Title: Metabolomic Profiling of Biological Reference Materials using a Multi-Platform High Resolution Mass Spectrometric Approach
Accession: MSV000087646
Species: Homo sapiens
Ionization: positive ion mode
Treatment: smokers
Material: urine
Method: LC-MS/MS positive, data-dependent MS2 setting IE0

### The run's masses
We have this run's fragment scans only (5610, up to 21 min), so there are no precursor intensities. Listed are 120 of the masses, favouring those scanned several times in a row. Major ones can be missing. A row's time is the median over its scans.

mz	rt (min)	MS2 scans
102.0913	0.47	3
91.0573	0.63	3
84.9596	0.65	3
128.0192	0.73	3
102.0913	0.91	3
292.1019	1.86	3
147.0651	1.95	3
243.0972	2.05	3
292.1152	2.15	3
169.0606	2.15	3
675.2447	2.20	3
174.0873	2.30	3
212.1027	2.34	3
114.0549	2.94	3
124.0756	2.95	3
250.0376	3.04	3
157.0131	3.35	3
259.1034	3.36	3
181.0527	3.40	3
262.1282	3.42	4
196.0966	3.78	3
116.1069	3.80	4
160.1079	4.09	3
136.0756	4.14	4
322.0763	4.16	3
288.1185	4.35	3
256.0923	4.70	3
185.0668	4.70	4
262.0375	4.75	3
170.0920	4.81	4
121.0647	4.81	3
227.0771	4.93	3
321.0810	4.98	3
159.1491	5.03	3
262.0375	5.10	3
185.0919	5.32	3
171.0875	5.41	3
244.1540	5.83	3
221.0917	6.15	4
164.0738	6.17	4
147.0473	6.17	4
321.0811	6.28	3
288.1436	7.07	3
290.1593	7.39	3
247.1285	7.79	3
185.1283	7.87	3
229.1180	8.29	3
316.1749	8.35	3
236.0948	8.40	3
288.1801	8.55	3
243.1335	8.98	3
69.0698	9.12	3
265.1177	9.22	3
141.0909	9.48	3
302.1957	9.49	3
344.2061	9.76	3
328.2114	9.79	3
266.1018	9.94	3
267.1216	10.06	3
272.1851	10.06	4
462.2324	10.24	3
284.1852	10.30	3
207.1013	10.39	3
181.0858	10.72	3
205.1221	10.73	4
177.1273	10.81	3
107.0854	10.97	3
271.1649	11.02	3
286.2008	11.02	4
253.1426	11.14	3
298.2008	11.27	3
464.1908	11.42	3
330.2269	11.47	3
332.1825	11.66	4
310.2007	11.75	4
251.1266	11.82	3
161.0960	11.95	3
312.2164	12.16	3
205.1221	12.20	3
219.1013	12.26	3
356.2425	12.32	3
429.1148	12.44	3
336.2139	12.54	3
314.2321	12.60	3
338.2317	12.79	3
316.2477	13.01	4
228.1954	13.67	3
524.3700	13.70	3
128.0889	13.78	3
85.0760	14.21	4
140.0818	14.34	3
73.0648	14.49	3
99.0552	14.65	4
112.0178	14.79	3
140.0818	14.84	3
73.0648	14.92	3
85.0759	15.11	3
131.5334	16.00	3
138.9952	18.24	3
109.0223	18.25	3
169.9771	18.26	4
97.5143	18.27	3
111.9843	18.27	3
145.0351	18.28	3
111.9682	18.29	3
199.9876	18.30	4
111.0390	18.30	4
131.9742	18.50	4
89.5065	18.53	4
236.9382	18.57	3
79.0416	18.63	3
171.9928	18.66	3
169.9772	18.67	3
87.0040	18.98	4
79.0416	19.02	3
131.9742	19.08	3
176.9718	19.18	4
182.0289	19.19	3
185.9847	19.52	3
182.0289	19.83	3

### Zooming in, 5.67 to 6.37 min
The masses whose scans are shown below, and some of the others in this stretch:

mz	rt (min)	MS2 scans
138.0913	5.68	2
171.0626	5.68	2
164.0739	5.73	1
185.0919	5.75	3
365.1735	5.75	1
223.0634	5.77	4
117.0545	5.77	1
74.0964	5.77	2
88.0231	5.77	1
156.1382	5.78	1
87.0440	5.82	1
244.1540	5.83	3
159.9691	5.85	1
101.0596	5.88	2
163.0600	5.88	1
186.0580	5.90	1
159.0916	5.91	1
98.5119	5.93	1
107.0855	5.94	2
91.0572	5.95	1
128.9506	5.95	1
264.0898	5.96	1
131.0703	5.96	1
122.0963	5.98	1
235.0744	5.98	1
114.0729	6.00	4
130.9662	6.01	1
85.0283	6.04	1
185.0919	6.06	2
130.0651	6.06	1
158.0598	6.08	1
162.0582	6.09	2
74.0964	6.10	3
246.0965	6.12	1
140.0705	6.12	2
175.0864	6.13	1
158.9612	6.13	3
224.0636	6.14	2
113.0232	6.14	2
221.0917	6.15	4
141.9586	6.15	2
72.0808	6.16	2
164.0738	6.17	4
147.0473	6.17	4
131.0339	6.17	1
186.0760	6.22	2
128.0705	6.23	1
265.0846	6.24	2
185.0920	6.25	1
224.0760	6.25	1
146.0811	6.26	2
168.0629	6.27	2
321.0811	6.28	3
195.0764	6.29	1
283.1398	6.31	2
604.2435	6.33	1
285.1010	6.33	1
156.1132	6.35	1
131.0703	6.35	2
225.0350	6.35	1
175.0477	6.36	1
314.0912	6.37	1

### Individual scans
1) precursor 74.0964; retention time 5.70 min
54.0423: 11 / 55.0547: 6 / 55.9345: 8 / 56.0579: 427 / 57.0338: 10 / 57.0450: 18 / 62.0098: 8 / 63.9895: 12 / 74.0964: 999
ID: The ion is C4H12N+.

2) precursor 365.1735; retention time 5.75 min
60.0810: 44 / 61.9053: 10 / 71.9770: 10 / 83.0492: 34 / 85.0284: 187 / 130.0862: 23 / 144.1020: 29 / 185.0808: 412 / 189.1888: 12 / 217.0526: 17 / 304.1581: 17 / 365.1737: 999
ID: Fragments: 185.0808 C9H13O4+, 144.1020 C7H14NO2+, 130.0862 C6H12NO2+, 85.0284 C4H5O2+, 83.0492 C5H7O+, 60.0810 C3H10N+. C15H29N2O6S+; most likely C15H28N2O6S as [M+H]+. No structure assigned.
Structure candidates for C15H28N2O6S [M+H]+, most likely first: CC(SCC(N)C(=O)O)C(C)C(=O)OC(CC(=O)[O-])C[N+](C)(C)C (in silico) (12%) | none of these (88%)

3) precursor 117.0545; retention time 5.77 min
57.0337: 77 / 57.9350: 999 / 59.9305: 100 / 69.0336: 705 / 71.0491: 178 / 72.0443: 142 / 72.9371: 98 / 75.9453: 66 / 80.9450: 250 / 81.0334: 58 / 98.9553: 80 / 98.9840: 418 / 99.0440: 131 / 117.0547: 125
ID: Fragments: 99.0440 C5H7O2+, 71.0491 C4H7O+, 69.0336 C4H5O+. C5H9O3+; most likely C5H8O3 as [M+H]+. No structure assigned.

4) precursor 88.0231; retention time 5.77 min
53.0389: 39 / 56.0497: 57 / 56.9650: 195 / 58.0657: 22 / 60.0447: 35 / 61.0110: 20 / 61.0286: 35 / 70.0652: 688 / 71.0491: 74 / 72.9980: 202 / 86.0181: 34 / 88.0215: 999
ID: Fragments with one fitting formula: 56.0497 C3H6N+.

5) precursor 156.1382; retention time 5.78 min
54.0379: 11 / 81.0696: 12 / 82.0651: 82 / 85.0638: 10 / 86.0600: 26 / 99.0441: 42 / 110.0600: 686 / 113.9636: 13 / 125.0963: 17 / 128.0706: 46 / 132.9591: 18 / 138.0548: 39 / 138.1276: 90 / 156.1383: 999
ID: Fragment formulas: 138.1276 C9H16N+, 82.0651 C5H8N+. C9H18NO+; most likely C9H17NO as [M+H]+. No structure assigned.

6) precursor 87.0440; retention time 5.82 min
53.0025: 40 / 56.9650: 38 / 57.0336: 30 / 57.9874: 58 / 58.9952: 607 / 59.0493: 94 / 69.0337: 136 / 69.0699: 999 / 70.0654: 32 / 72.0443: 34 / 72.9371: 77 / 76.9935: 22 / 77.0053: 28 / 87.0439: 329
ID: Assigned ions: 69.0337 C4H5O+, 59.0493 C3H7O+, 53.0025 C3HO+. C4H7O2+; most likely C4H6O2 as [M+H]+. No structure assigned. Some main peaks are unassigned, so the spectrum may be mixed.

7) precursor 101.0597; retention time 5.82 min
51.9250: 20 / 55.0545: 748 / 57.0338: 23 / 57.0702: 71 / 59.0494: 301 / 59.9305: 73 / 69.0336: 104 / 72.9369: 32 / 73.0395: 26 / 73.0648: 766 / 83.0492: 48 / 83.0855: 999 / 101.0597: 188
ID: Assigned ions: 83.0492 C5H7O+, 73.0648 C4H9O+, 69.0336 C4H5O+, 59.0494 C3H7O+, 57.0702 C4H9+, 55.0545 C4H7+. C5H9O2+; most likely C5H8O2 as [M+H]+. No structure assigned.
Structure candidates for C5H8O2 [M+H]+, most likely first: Methyl methacrylate, C=C(C)C(=O)OC (26%) | Tiglic acid, CC=C(C)C(=O)O (5%) | none of these (69%)

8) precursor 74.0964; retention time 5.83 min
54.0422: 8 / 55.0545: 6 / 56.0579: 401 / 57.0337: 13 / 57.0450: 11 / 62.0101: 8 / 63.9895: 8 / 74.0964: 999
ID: The ion is C4H12N+.

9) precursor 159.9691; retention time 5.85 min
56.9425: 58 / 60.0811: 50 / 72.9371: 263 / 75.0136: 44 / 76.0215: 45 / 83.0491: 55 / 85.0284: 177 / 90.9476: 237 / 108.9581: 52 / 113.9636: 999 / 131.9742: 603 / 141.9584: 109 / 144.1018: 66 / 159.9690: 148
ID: Reads as inorganic or metal-containing ion.

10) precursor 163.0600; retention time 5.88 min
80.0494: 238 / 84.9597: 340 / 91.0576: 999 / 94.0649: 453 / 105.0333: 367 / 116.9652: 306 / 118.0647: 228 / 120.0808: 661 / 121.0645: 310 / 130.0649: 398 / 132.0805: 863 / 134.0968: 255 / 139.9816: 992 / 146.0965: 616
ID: Fragments with one fitting formula: 94.0649 C6H8N+, 80.0494 C5H6N+.

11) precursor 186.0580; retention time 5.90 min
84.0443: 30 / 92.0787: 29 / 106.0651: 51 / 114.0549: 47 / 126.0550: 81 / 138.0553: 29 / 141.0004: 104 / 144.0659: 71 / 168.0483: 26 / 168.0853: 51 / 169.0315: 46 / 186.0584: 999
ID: Assigned ions: 141.0004 C6H5O2S+, 126.0550 C6H8NO2+. C8H12NO2S+; most likely C8H11NO2S as [M+H]+. No structure assigned.
Structure candidates for C8H11NO2S [M+H]+, most likely first: 2-(benzenesulfonyl)ethanamine, NCCS(=O)(=O)c1ccccc1 (12%) | none of these (88%)

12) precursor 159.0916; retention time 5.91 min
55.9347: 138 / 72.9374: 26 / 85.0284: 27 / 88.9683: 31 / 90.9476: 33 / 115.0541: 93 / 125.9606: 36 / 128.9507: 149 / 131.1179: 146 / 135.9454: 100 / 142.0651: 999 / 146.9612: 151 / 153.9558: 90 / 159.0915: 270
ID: C10H11N2+; most likely C10H10N2 as [M+H]+. No structure assigned.

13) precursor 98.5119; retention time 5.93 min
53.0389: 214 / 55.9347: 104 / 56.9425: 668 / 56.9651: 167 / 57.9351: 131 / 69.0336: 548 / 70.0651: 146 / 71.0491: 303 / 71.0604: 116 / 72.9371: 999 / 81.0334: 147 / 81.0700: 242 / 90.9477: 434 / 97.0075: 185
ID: Unknown.

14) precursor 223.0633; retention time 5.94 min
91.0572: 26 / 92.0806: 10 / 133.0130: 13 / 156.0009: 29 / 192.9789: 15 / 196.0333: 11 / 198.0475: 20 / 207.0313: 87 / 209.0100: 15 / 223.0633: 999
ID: Reads as siloxane background ion.

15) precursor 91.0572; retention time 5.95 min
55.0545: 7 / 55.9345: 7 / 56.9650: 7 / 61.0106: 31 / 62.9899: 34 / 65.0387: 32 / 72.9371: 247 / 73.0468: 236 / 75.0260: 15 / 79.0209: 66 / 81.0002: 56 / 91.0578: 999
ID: Precursor loses H2O to 73.0468.

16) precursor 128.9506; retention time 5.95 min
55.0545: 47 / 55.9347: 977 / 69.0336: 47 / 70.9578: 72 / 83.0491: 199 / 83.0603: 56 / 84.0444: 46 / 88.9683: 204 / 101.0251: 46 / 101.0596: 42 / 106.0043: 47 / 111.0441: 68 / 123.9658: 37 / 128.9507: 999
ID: Reads as inorganic or metal-containing ion.

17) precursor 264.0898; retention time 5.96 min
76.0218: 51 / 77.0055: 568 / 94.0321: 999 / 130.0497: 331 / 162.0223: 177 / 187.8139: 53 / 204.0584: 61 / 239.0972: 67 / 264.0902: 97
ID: Assigned product ions: 162.0223 C5H8NO3S+, 130.0497 C5H8NO3+, 94.0321 C2H8NOS+, 77.0055 C2H5OS+, 76.0218 C2H6NS+. Tentative composition C10H18NO5S+.

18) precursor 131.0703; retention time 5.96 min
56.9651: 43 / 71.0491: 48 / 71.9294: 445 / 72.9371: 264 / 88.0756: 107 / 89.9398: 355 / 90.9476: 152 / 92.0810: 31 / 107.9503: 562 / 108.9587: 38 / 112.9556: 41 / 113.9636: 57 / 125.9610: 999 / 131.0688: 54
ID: Reads as inorganic or metal-containing ion.

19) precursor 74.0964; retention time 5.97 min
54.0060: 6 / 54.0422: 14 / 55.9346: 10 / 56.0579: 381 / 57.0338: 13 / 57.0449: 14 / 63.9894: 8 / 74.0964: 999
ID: The ion is C4H12N+.

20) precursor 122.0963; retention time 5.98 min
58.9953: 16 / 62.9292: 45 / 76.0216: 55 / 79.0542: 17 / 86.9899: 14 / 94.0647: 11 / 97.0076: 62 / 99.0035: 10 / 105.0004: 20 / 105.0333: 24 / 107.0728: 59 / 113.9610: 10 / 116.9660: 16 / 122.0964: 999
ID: Peaks explained: 94.0647 C6H8N+, 79.0542 C6H7+. C8H12N+; most likely C8H11N as [M+H]+. No structure assigned.

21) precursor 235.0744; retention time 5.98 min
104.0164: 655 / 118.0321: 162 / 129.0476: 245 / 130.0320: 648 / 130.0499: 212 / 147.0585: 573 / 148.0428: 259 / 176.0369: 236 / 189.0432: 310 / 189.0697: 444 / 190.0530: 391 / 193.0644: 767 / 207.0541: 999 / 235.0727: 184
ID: Peaks explained: 193.0644 C6H13N2O3S+, 130.0320 C5H8NOS+, 104.0164 C3H6NOS+. The ion is C8H15N2O4S+.

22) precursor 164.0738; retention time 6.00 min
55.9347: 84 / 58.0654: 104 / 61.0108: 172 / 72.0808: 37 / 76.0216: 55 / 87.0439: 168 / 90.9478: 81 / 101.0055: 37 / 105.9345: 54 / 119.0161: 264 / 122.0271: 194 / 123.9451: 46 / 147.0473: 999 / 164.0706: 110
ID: Assigned ions: 147.0473 C6H11O2S+, 122.0271 C3H8NO2S+, 119.0161 C4H7O2S+, 61.0108 C2H5S+. The ion is C6H14NO2S+.

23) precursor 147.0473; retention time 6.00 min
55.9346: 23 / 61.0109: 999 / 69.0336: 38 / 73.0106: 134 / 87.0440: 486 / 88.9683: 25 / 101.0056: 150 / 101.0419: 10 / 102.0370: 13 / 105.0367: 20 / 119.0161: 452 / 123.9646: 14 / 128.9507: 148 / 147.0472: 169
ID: Assigned ions: 87.0440 C4H7O2+, 61.0109 C2H5S+. Tentative composition C6H11O2S+.

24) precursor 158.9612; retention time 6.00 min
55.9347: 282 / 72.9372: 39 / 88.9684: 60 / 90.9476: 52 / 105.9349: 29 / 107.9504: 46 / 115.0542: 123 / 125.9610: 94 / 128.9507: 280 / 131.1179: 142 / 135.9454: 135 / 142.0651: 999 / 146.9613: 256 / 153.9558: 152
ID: Reads as inorganic or metal-containing ion.

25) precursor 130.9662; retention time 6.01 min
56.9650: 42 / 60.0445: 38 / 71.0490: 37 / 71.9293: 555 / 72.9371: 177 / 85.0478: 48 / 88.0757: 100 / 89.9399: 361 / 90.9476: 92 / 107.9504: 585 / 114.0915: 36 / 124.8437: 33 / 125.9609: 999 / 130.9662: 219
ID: Reads as inorganic or metal-containing ion.

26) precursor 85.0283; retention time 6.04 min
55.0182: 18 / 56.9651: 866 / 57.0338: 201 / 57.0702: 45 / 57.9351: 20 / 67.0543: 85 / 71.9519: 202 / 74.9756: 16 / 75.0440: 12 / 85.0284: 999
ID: C4H5O2+; most likely C4H4O2 as [M+H]+. No structure assigned.

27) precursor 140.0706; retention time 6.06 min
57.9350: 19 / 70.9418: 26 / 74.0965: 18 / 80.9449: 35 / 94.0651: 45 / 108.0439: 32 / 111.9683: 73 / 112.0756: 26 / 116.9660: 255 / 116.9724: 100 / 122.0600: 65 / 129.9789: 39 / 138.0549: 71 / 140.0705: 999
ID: Fragment formulas: 122.0600 C7H8NO+, 94.0651 C6H8N+. The ion is C7H10NO2+.

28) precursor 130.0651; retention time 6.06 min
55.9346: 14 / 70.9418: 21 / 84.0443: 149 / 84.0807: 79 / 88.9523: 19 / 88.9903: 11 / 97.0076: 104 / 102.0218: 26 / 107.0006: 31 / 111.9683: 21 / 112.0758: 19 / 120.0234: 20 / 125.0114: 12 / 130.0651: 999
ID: Tentative composition C9H8N+.

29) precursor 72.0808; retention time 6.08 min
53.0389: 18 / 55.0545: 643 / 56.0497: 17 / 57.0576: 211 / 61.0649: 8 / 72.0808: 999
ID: The ion is C4H10N+.

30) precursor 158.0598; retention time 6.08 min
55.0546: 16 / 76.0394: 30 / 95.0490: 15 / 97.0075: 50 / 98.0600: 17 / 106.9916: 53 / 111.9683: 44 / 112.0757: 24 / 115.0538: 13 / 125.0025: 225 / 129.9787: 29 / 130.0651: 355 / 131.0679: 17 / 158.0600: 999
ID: The ion is C10H8NO+. Possibly formed in the source.

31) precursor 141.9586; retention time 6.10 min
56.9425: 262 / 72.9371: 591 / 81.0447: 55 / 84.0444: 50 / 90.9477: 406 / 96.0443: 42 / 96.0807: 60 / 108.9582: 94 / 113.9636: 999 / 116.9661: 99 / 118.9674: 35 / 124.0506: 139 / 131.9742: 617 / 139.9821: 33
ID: Reads as inorganic or metal-containing ion.

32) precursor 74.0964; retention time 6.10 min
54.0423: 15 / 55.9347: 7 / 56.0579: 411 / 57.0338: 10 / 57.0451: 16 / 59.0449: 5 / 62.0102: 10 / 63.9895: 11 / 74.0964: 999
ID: The ion is C4H12N+.

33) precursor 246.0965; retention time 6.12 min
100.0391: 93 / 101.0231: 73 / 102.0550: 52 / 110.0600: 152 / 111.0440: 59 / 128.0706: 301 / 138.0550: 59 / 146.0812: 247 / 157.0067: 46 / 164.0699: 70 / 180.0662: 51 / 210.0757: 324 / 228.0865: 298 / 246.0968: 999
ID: Peaks explained: 228.0865 C10H14NO5+, 210.0757 C10H12NO4+, 146.0812 C6H12NO3+, 128.0706 C6H10NO2+. The ion is C10H16NO6+.

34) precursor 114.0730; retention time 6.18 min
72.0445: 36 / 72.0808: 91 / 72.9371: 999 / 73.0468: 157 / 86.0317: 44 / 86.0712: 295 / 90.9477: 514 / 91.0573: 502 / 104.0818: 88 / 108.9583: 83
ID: Not annotated.

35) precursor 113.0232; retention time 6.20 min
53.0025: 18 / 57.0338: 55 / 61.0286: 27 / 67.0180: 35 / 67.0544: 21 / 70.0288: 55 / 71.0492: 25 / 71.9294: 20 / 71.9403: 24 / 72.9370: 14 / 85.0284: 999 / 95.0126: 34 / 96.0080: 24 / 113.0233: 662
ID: Assigned product ions: 85.0284 C4H5O2+, 57.0338 C3H5O+. Tentative composition C5H5O3+.

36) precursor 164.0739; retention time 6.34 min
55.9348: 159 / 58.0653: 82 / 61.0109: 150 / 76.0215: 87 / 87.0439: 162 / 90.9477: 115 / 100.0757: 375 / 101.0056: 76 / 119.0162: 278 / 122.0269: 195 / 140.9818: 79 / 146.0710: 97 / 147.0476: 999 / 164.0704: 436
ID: Peaks explained: 147.0476 C6H11O2S+, 100.0757 C5H10NO+. The ion is C6H14NO2S+.

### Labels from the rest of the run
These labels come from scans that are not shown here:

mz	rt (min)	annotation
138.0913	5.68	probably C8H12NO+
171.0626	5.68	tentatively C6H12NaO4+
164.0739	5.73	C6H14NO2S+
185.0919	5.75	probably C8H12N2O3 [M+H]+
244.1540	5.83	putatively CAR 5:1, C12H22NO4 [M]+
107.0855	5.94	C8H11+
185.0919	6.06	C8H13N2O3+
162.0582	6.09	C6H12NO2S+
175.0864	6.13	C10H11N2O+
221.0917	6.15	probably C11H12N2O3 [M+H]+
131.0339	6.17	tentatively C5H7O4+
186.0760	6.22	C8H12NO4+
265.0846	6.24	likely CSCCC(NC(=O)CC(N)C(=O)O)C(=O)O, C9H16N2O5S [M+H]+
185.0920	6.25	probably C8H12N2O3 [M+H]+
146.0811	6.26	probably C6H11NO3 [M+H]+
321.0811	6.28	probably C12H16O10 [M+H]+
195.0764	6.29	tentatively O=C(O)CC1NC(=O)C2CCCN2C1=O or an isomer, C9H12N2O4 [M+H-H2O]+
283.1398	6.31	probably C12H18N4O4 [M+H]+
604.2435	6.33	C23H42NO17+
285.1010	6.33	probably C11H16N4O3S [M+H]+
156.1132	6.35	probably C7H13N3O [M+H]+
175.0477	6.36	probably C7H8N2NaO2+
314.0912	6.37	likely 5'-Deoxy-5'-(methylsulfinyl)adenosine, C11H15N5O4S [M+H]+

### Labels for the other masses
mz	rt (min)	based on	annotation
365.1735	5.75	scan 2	probably C15H28N2O6S [M+H]+
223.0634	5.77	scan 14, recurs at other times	probably a siloxane background ion (perhaps background, or a peak's tail)
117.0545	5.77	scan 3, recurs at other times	probably C5H8O3 [M+H]+ (perhaps background, or a peak's tail)
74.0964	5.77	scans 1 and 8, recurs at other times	probably C4H12N+ (perhaps background, or a peak's tail)
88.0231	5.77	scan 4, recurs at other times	unassigned (perhaps background, or a peak's tail)
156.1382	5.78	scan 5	probably C9H17NO [M+H]+
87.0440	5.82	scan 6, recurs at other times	probably C4H6O2 [M+H]+ (the spectrum may be mixed) (perhaps background, or a peak's tail)
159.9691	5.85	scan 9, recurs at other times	probably an inorganic or metal-containing ion (perhaps background, or a peak's tail)
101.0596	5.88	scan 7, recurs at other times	probably C5H8O2 [M+H]+ (perhaps background, or a peak's tail)
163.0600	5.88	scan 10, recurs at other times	unassigned (perhaps background, or a peak's tail)
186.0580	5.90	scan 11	probably C8H11NO2S [M+H]+
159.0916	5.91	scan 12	probably C10H10N2 [M+H]+
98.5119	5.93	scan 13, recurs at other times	unassigned (perhaps background, or a peak's tail)
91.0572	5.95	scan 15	unassigned
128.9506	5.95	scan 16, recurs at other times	probably an inorganic or metal-containing ion (perhaps background, or a peak's tail)
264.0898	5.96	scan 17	tentatively C10H18NO5S+
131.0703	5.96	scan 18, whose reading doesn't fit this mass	unassigned
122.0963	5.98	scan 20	probably C8H11N [M+H]+
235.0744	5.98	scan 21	C8H15N2O4S+
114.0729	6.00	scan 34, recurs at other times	unassigned (perhaps background, or a peak's tail)
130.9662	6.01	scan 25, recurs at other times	probably an inorganic or metal-containing ion (perhaps background, or a peak's tail)
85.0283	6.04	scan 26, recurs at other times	probably C4H4O2 [M+H]+ (perhaps background, or a peak's tail)
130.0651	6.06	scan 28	tentatively C9H8N+
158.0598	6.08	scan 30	probably C10H8NO+
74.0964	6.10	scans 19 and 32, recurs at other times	probably C4H12N+ (perhaps background, or a peak's tail)
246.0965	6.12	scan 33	C10H16NO6+
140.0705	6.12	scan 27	probably C7H10NO2+
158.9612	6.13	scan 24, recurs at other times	probably an inorganic or metal-containing ion (perhaps background, or a peak's tail)
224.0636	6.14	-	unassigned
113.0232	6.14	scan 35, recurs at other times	tentatively C5H5O3+ (perhaps background, or a peak's tail)
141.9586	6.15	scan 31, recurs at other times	probably an inorganic or metal-containing ion (perhaps background, or a peak's tail)
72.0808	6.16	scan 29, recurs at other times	C4H10N+ (perhaps background, or a peak's tail)
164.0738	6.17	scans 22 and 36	C6H14NO2S+
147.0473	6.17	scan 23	tentatively C6H11O2S+
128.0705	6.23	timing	probably [M+H-H2O]+ of the molecule that gives 146.0811 (C6H11NO3)
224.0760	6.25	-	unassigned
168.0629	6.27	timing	probably [M+Na]+ of the molecule that gives 146.0811 (C6H11NO3)
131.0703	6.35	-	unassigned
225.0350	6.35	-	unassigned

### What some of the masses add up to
- At 6.26 min, 3 masses probably come from one molecule, C6H11NO3: 146.0811 [M+H]+, 168.0629 [M+Na]+ and 128.0705 [M+H-H2O]+.